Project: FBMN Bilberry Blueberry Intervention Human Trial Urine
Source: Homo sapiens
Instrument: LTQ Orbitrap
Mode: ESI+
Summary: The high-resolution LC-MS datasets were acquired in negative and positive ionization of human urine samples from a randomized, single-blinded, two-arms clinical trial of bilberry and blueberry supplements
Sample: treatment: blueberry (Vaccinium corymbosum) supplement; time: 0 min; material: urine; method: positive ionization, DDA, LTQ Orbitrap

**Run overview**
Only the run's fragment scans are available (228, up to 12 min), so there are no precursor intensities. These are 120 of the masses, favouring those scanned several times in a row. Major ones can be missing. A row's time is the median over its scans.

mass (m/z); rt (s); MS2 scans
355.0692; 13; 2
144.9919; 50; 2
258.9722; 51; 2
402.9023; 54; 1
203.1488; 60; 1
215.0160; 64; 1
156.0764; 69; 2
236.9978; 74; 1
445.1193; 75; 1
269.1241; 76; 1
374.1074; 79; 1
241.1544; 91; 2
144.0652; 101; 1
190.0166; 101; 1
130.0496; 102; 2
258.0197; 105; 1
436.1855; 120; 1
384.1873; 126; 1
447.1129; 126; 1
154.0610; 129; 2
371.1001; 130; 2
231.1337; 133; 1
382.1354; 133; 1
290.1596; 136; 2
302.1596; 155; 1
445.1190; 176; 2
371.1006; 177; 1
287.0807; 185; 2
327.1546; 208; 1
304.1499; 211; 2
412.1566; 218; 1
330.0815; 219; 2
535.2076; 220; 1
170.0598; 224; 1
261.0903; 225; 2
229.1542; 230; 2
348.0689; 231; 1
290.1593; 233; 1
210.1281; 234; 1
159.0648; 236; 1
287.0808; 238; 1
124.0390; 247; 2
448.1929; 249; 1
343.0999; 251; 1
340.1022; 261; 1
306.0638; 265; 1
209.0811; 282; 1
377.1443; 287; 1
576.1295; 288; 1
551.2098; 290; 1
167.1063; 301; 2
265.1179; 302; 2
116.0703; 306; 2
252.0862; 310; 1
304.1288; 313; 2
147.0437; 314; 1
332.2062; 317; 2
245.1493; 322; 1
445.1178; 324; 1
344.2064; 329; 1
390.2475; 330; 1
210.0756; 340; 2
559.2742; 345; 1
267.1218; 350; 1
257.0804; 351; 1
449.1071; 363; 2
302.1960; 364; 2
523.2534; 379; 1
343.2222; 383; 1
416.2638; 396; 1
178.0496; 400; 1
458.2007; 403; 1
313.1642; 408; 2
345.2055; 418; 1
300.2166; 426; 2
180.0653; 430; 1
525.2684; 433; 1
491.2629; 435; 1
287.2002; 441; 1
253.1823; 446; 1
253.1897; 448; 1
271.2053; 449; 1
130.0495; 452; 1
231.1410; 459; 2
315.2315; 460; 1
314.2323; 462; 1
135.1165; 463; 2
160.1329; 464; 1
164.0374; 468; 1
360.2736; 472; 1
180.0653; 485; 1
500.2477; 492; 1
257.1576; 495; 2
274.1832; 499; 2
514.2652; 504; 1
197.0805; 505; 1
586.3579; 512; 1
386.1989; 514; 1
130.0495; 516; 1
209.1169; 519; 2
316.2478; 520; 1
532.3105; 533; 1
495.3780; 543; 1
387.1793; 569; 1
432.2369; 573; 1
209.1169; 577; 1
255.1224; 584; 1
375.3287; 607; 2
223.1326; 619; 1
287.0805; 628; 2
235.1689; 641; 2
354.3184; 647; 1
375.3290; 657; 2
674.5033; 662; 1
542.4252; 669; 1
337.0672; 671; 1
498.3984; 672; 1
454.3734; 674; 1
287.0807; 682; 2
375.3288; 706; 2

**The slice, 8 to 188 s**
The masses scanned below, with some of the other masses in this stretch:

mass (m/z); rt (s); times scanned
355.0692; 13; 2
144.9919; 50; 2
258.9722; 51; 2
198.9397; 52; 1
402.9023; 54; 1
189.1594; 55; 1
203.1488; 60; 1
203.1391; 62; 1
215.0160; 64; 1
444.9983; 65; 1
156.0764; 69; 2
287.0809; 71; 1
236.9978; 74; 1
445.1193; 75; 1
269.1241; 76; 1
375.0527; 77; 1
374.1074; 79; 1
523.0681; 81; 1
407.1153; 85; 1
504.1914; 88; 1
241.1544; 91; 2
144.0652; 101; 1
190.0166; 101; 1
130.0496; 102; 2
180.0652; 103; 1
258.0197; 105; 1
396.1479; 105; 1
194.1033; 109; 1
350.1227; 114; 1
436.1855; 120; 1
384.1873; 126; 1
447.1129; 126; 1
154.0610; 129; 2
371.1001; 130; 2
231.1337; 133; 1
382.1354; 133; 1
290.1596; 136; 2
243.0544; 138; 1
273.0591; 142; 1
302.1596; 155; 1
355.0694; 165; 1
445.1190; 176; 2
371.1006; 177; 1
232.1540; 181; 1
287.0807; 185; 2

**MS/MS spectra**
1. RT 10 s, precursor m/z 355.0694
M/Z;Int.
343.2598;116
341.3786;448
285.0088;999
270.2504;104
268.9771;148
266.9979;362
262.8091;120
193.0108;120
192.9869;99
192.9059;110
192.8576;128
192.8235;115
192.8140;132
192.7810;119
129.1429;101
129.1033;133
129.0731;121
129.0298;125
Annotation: Reads as siloxane background ion. This scan alone may not settle the call. Confidence 0.93.

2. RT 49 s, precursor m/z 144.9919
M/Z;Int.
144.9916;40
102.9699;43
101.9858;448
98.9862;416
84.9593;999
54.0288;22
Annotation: Reads as inorganic or metal-containing ion. Confidence 0.80.

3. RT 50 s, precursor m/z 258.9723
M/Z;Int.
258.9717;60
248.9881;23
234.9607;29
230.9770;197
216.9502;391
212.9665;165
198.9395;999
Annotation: Reads as inorganic or metal-containing ion. Confidence 0.80.

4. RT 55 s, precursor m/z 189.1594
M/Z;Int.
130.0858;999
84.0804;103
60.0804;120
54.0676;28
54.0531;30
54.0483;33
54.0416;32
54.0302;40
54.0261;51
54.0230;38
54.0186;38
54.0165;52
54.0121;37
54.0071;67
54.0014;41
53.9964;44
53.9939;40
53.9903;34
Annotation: Ion formula C9H21N2O2+; adduct and structure open. Confidence 1.00.
Structure candidates for C9H20N2O2 [M]+, most likely first:
  Nepsilon,nepsilon,nepsilon-trimethyllysine, C[N+](C)(C)CCCCC(N)C(=O)[O-] 0.42
  something else 0.58
Fragment ions:
  m/z 53.9964 C2NO+
  m/z 60.0804 C3H10N+
  m/z 84.0804 C5H10N+
  m/z 130.0858 C6H12NO2+ (C3H9N lost)

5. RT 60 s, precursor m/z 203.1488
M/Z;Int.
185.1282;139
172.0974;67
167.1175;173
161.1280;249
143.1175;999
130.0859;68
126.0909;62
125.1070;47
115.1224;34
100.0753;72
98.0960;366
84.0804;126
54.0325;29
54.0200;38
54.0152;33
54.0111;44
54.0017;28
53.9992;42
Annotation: No annotation.

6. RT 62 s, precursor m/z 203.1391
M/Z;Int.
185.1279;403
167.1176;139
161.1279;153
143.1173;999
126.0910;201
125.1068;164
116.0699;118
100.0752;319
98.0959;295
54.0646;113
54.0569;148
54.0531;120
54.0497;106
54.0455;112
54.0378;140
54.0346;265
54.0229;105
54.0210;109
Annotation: Ion formula C9H19N2O3+; adduct and structure open. Confidence 0.99.
Fragment ions:
  m/z 54.0346 C3H4N+
  m/z 98.0959 C6H12N+
  m/z 100.0752 C5H10NO+
  m/z 116.0699 C5H10NO2+ (C4H9NO lost)
  m/z 125.1068 C7H13N2+ (C2H6O3 lost)
  m/z 126.0910 C7H12NO+ (C2H7NO2 lost)
  m/z 143.1173 C7H15N2O+ (C2H4O2 lost)
  m/z 161.1279 C7H17N2O2+ (C2H2O lost)
  m/z 167.1176 C9H15N2O+ (2 H2O lost)
  m/z 185.1279 C9H17N2O2+ (H2O lost)

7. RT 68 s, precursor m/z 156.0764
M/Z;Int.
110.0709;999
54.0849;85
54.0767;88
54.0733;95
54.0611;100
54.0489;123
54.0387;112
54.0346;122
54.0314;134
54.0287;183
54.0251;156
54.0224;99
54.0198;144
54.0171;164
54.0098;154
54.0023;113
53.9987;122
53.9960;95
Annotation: [M+H]+ of C6H9N3O2; a weak lead is histidine, NC(Cc1c[nH]cn1)C(=O)O or something close to it.

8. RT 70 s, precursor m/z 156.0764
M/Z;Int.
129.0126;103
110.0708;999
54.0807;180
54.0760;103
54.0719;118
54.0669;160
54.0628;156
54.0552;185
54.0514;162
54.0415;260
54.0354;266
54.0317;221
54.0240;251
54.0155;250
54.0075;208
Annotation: [M+H]+ of C6H9N3O2; a weak lead is histidine, NC(Cc1c[nH]cn1)C(=O)O or something close to it. Some main peaks are unassigned, so the spectrum may be mixed.

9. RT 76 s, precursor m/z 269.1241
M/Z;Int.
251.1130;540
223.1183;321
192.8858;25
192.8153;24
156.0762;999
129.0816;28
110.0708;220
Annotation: N-Acetyl-L-carnosine, C11H16N4O4, [M+H]+, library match (level 2). SMILES CC(=O)NCCC(=O)NC(Cc1cnc[nH]1)C(=O)O.
Fragment ions:
  m/z 110.0708 C5H8N3+ histidine immonium
  m/z 156.0762 C6H10N3O2+ (*NC(Cc1cnc[nH]1)C(=O)O)
  m/z 223.1183 C10H15N4O2+ (CH2O2 lost)
  m/z 251.1130 C11H15N4O3+ (H2O lost)

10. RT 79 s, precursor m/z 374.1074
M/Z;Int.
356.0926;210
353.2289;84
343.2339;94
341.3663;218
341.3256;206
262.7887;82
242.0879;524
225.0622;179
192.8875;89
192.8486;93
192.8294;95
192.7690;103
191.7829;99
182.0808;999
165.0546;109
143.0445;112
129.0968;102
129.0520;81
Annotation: No confident match or formula.

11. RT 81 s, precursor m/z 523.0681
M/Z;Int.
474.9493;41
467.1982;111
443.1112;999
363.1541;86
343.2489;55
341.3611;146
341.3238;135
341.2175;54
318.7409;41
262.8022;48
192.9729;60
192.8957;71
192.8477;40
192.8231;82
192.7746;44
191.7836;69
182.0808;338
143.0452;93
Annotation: Tentative formulas, best first: C18H23N2O12S2+, score 0.12. Precursor loses SO3 to 443.1112.

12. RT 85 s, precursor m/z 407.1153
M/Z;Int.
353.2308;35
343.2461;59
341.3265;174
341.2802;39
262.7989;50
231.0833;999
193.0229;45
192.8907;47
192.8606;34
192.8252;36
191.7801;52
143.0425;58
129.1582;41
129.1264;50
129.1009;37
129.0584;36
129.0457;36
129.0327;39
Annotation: Best ion formula, uncertain: C14H24NaO12+. Confidence 0.79.
Fragment ions:
  m/z 129.1264 C8H17O+
  m/z 231.0833 C8H16NaO6+

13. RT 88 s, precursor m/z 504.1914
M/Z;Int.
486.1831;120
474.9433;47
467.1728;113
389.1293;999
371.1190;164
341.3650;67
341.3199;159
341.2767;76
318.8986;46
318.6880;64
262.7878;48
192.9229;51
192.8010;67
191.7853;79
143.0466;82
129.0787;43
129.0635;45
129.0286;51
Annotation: Tentative formulas, best first: C29H31NO5P+, score 0.10.

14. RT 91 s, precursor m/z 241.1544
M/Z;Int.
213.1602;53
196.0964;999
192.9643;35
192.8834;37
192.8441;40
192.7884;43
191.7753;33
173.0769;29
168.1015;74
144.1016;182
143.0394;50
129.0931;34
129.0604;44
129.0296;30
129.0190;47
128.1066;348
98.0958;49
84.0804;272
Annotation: Ion formula C12H21N2O3+; adduct and structure open. Confidence 0.95.
Fragment ions:
  m/z 84.0804 C5H10N+
  m/z 98.0958 C6H12N+
  m/z 128.1066 C7H14NO+
  m/z 144.1016 C7H14NO2+ (C5H7NO lost)
  m/z 168.1015 C9H14NO2+ (C3H7NO lost)
  m/z 196.0964 C10H14NO3+ (C2H7N lost)
  m/z 213.1602 C11H21N2O2+ (CO lost)

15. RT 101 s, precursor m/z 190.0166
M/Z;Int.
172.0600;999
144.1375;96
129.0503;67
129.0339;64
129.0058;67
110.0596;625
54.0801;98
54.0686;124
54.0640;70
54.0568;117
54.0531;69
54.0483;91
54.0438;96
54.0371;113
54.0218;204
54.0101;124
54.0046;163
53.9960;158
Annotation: Ion formula C6H8NO4S+; adduct and structure open. This scan alone may not settle the call. Some main peaks are unassigned, so the spectrum may be mixed.

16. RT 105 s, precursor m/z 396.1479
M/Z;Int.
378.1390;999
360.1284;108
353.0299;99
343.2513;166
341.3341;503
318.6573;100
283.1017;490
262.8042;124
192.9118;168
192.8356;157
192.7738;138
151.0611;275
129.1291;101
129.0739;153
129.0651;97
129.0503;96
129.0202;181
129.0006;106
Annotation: Unassigned.

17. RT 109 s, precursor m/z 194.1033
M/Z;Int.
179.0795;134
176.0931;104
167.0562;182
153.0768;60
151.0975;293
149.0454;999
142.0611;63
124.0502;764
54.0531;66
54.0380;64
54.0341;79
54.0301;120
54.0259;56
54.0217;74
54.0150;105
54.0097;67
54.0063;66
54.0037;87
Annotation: Ion C8H12N5O+, likely [M+H]+ of C8H11N5O; structure open. Confidence 0.98.
Fragment ions:
  m/z 54.0341 C3H4N+
  m/z 124.0502 C5H6N3O+ (C3H6N2 lost)
  m/z 149.0454 C6H5N4O+ (C2H7N lost)
  m/z 151.0975 C7H11N4+ (HNCO lost)
  m/z 153.0768 C6H9N4O+ (C2H3N lost)
  m/z 176.0931 C8H10N5+ (H2O lost)
  m/z 179.0795 C7H9N5O+•

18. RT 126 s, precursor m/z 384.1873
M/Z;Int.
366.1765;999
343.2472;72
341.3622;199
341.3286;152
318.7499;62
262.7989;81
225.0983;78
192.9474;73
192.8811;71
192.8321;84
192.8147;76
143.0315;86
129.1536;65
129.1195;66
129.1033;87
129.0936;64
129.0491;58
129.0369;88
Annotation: Best ion formula, uncertain: C16H26N5O6+. Confidence 0.57.
Fragment ions:
  m/z 225.0983 C9H13N4O3+
  m/z 366.1765 C16H24N5O5+ (H2O lost)

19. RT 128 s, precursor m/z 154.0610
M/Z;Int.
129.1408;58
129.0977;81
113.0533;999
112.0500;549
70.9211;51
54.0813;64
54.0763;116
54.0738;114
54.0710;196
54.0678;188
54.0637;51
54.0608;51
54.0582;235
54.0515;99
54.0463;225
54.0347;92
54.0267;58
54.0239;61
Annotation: Ion C6H8N3O2+, likely [M+H]+ of C6H7N3O2; structure open. Some main peaks are unassigned, so the spectrum may be mixed.

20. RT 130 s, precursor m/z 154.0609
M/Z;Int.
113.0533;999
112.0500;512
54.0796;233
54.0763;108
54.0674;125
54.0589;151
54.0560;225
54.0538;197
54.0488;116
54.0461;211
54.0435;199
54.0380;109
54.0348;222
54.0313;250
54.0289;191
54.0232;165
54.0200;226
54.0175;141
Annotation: Ion C6H8N3O2+, likely [M+H]+ of C6H7N3O2; structure open. Some main peaks are unassigned, so the spectrum may be mixed.

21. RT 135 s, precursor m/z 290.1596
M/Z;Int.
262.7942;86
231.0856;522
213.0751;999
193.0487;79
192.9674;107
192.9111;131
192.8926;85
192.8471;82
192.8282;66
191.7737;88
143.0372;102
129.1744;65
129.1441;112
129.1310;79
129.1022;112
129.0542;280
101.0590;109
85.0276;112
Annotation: Ion formula C13H24NO6+; adduct and structure open. This scan alone may not settle the call. Confidence 0.95.
Fragment ions:
  m/z 85.0276 C4H5O2+
  m/z 101.0590 C5H9O2+
  m/z 129.0542 C6H9O3+
  m/z 213.0751 C10H13O5+
  m/z 231.0856 C10H15O6+ (C3H9N lost)

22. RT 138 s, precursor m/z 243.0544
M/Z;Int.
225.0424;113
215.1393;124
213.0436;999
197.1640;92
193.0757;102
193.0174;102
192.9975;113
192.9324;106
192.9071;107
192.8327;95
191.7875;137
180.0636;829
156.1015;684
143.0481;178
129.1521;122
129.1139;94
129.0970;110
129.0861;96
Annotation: Precursor loses CH2O to 213.0436.

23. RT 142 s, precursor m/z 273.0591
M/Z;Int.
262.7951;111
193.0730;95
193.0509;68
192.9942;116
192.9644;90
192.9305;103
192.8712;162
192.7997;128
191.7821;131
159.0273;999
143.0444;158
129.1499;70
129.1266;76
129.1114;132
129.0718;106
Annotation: Ion C10H10N4NaO4+, likely [M+Na]+ of C10H10N4O4; structure open. Another ion of the same compound would help confirm this. Confidence 0.82.
Fragment ions:
  m/z 143.0444 C5H7N2O3+
  m/z 159.0273 C5H4N4NaO+

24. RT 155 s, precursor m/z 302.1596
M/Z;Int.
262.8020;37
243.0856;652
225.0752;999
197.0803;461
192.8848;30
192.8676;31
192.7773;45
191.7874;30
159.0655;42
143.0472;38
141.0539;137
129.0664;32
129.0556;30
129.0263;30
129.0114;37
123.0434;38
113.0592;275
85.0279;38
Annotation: Ion formula C14H24NO6+; adduct and structure open. Confidence 0.98.
Fragment ions:
  m/z 113.0592 C6H9O2+
  m/z 141.0539 C7H9O3+
  m/z 159.0655 C7H11O4+
  m/z 197.0803 C10H13O4+
  m/z 225.0752 C11H13O5+
  m/z 243.0856 C11H15O6+ (C3H9N lost)

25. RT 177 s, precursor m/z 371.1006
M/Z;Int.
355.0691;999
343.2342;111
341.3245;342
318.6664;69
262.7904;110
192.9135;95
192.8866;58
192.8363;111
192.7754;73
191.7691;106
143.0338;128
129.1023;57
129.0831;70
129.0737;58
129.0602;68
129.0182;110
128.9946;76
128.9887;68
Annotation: No confident match or formula.

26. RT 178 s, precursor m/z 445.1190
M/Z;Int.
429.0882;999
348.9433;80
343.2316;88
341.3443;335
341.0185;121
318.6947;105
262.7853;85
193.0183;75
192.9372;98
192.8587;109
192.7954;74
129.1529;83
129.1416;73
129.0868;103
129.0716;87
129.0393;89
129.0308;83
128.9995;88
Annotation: Reads as siloxane background ion. This scan alone may not settle the call. Confidence 0.93.

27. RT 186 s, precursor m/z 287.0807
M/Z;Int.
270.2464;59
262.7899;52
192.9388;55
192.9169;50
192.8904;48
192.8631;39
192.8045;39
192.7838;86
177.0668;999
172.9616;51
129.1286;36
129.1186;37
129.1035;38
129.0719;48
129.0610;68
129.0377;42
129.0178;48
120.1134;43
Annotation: Best ion formula, uncertain: C9H21O6P2+. This scan alone may not settle the call. Confidence 0.69.
Structure candidates for C9H20O6P2 [M+H]+, most likely first:
  CCC1(COP(C)(=O)OC)COP(C)(=O)OC1 0.24
  something else 0.76
Fragment ions:
  m/z 177.0668 C7H14O3P+

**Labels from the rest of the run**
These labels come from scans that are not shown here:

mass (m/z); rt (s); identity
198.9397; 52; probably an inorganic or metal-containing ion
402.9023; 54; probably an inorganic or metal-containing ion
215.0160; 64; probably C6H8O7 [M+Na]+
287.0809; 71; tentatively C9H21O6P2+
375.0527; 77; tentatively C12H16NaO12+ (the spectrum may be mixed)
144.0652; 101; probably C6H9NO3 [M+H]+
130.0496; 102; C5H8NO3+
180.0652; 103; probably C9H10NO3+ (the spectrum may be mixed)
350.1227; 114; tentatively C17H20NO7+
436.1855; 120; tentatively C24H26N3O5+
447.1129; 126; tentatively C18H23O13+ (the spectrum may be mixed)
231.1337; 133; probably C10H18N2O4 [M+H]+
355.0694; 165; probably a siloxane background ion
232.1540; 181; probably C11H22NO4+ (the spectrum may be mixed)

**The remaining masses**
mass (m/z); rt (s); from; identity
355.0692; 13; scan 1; probably a siloxane background ion
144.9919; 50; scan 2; probably an inorganic or metal-containing ion
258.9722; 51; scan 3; probably an inorganic or metal-containing ion
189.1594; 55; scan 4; C9H21N2O2+
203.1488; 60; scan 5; unknown
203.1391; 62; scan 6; C9H19N2O3+
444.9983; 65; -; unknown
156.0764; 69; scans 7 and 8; tentatively histidine or an isomer, C6H9N3O2 [M+H]+
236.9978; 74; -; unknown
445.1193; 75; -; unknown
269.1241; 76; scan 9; putatively N-Acetyl-L-carnosine, C11H16N4O4 [M+H]+
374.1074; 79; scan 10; unknown
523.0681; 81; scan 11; unknown
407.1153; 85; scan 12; tentatively C14H24NaO12+
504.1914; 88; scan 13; unknown
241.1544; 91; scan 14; C12H21N2O3+
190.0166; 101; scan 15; probably C6H8NO4S+ (the spectrum may be mixed)
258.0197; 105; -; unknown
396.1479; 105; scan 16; unknown
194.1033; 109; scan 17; probably C8H11N5O [M+H]+
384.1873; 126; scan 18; tentatively C16H26N5O6+
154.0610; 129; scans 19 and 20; probably C6H7N3O2 [M+H]+ (the spectrum may be mixed)
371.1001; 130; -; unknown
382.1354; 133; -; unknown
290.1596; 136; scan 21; probably C13H24NO6+
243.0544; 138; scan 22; unknown
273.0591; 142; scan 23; probably C10H10N4O4 [M+Na]+
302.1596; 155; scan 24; C14H24NO6+
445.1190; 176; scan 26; probably a siloxane background ion
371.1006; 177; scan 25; unknown
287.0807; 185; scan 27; tentatively C9H21O6P2+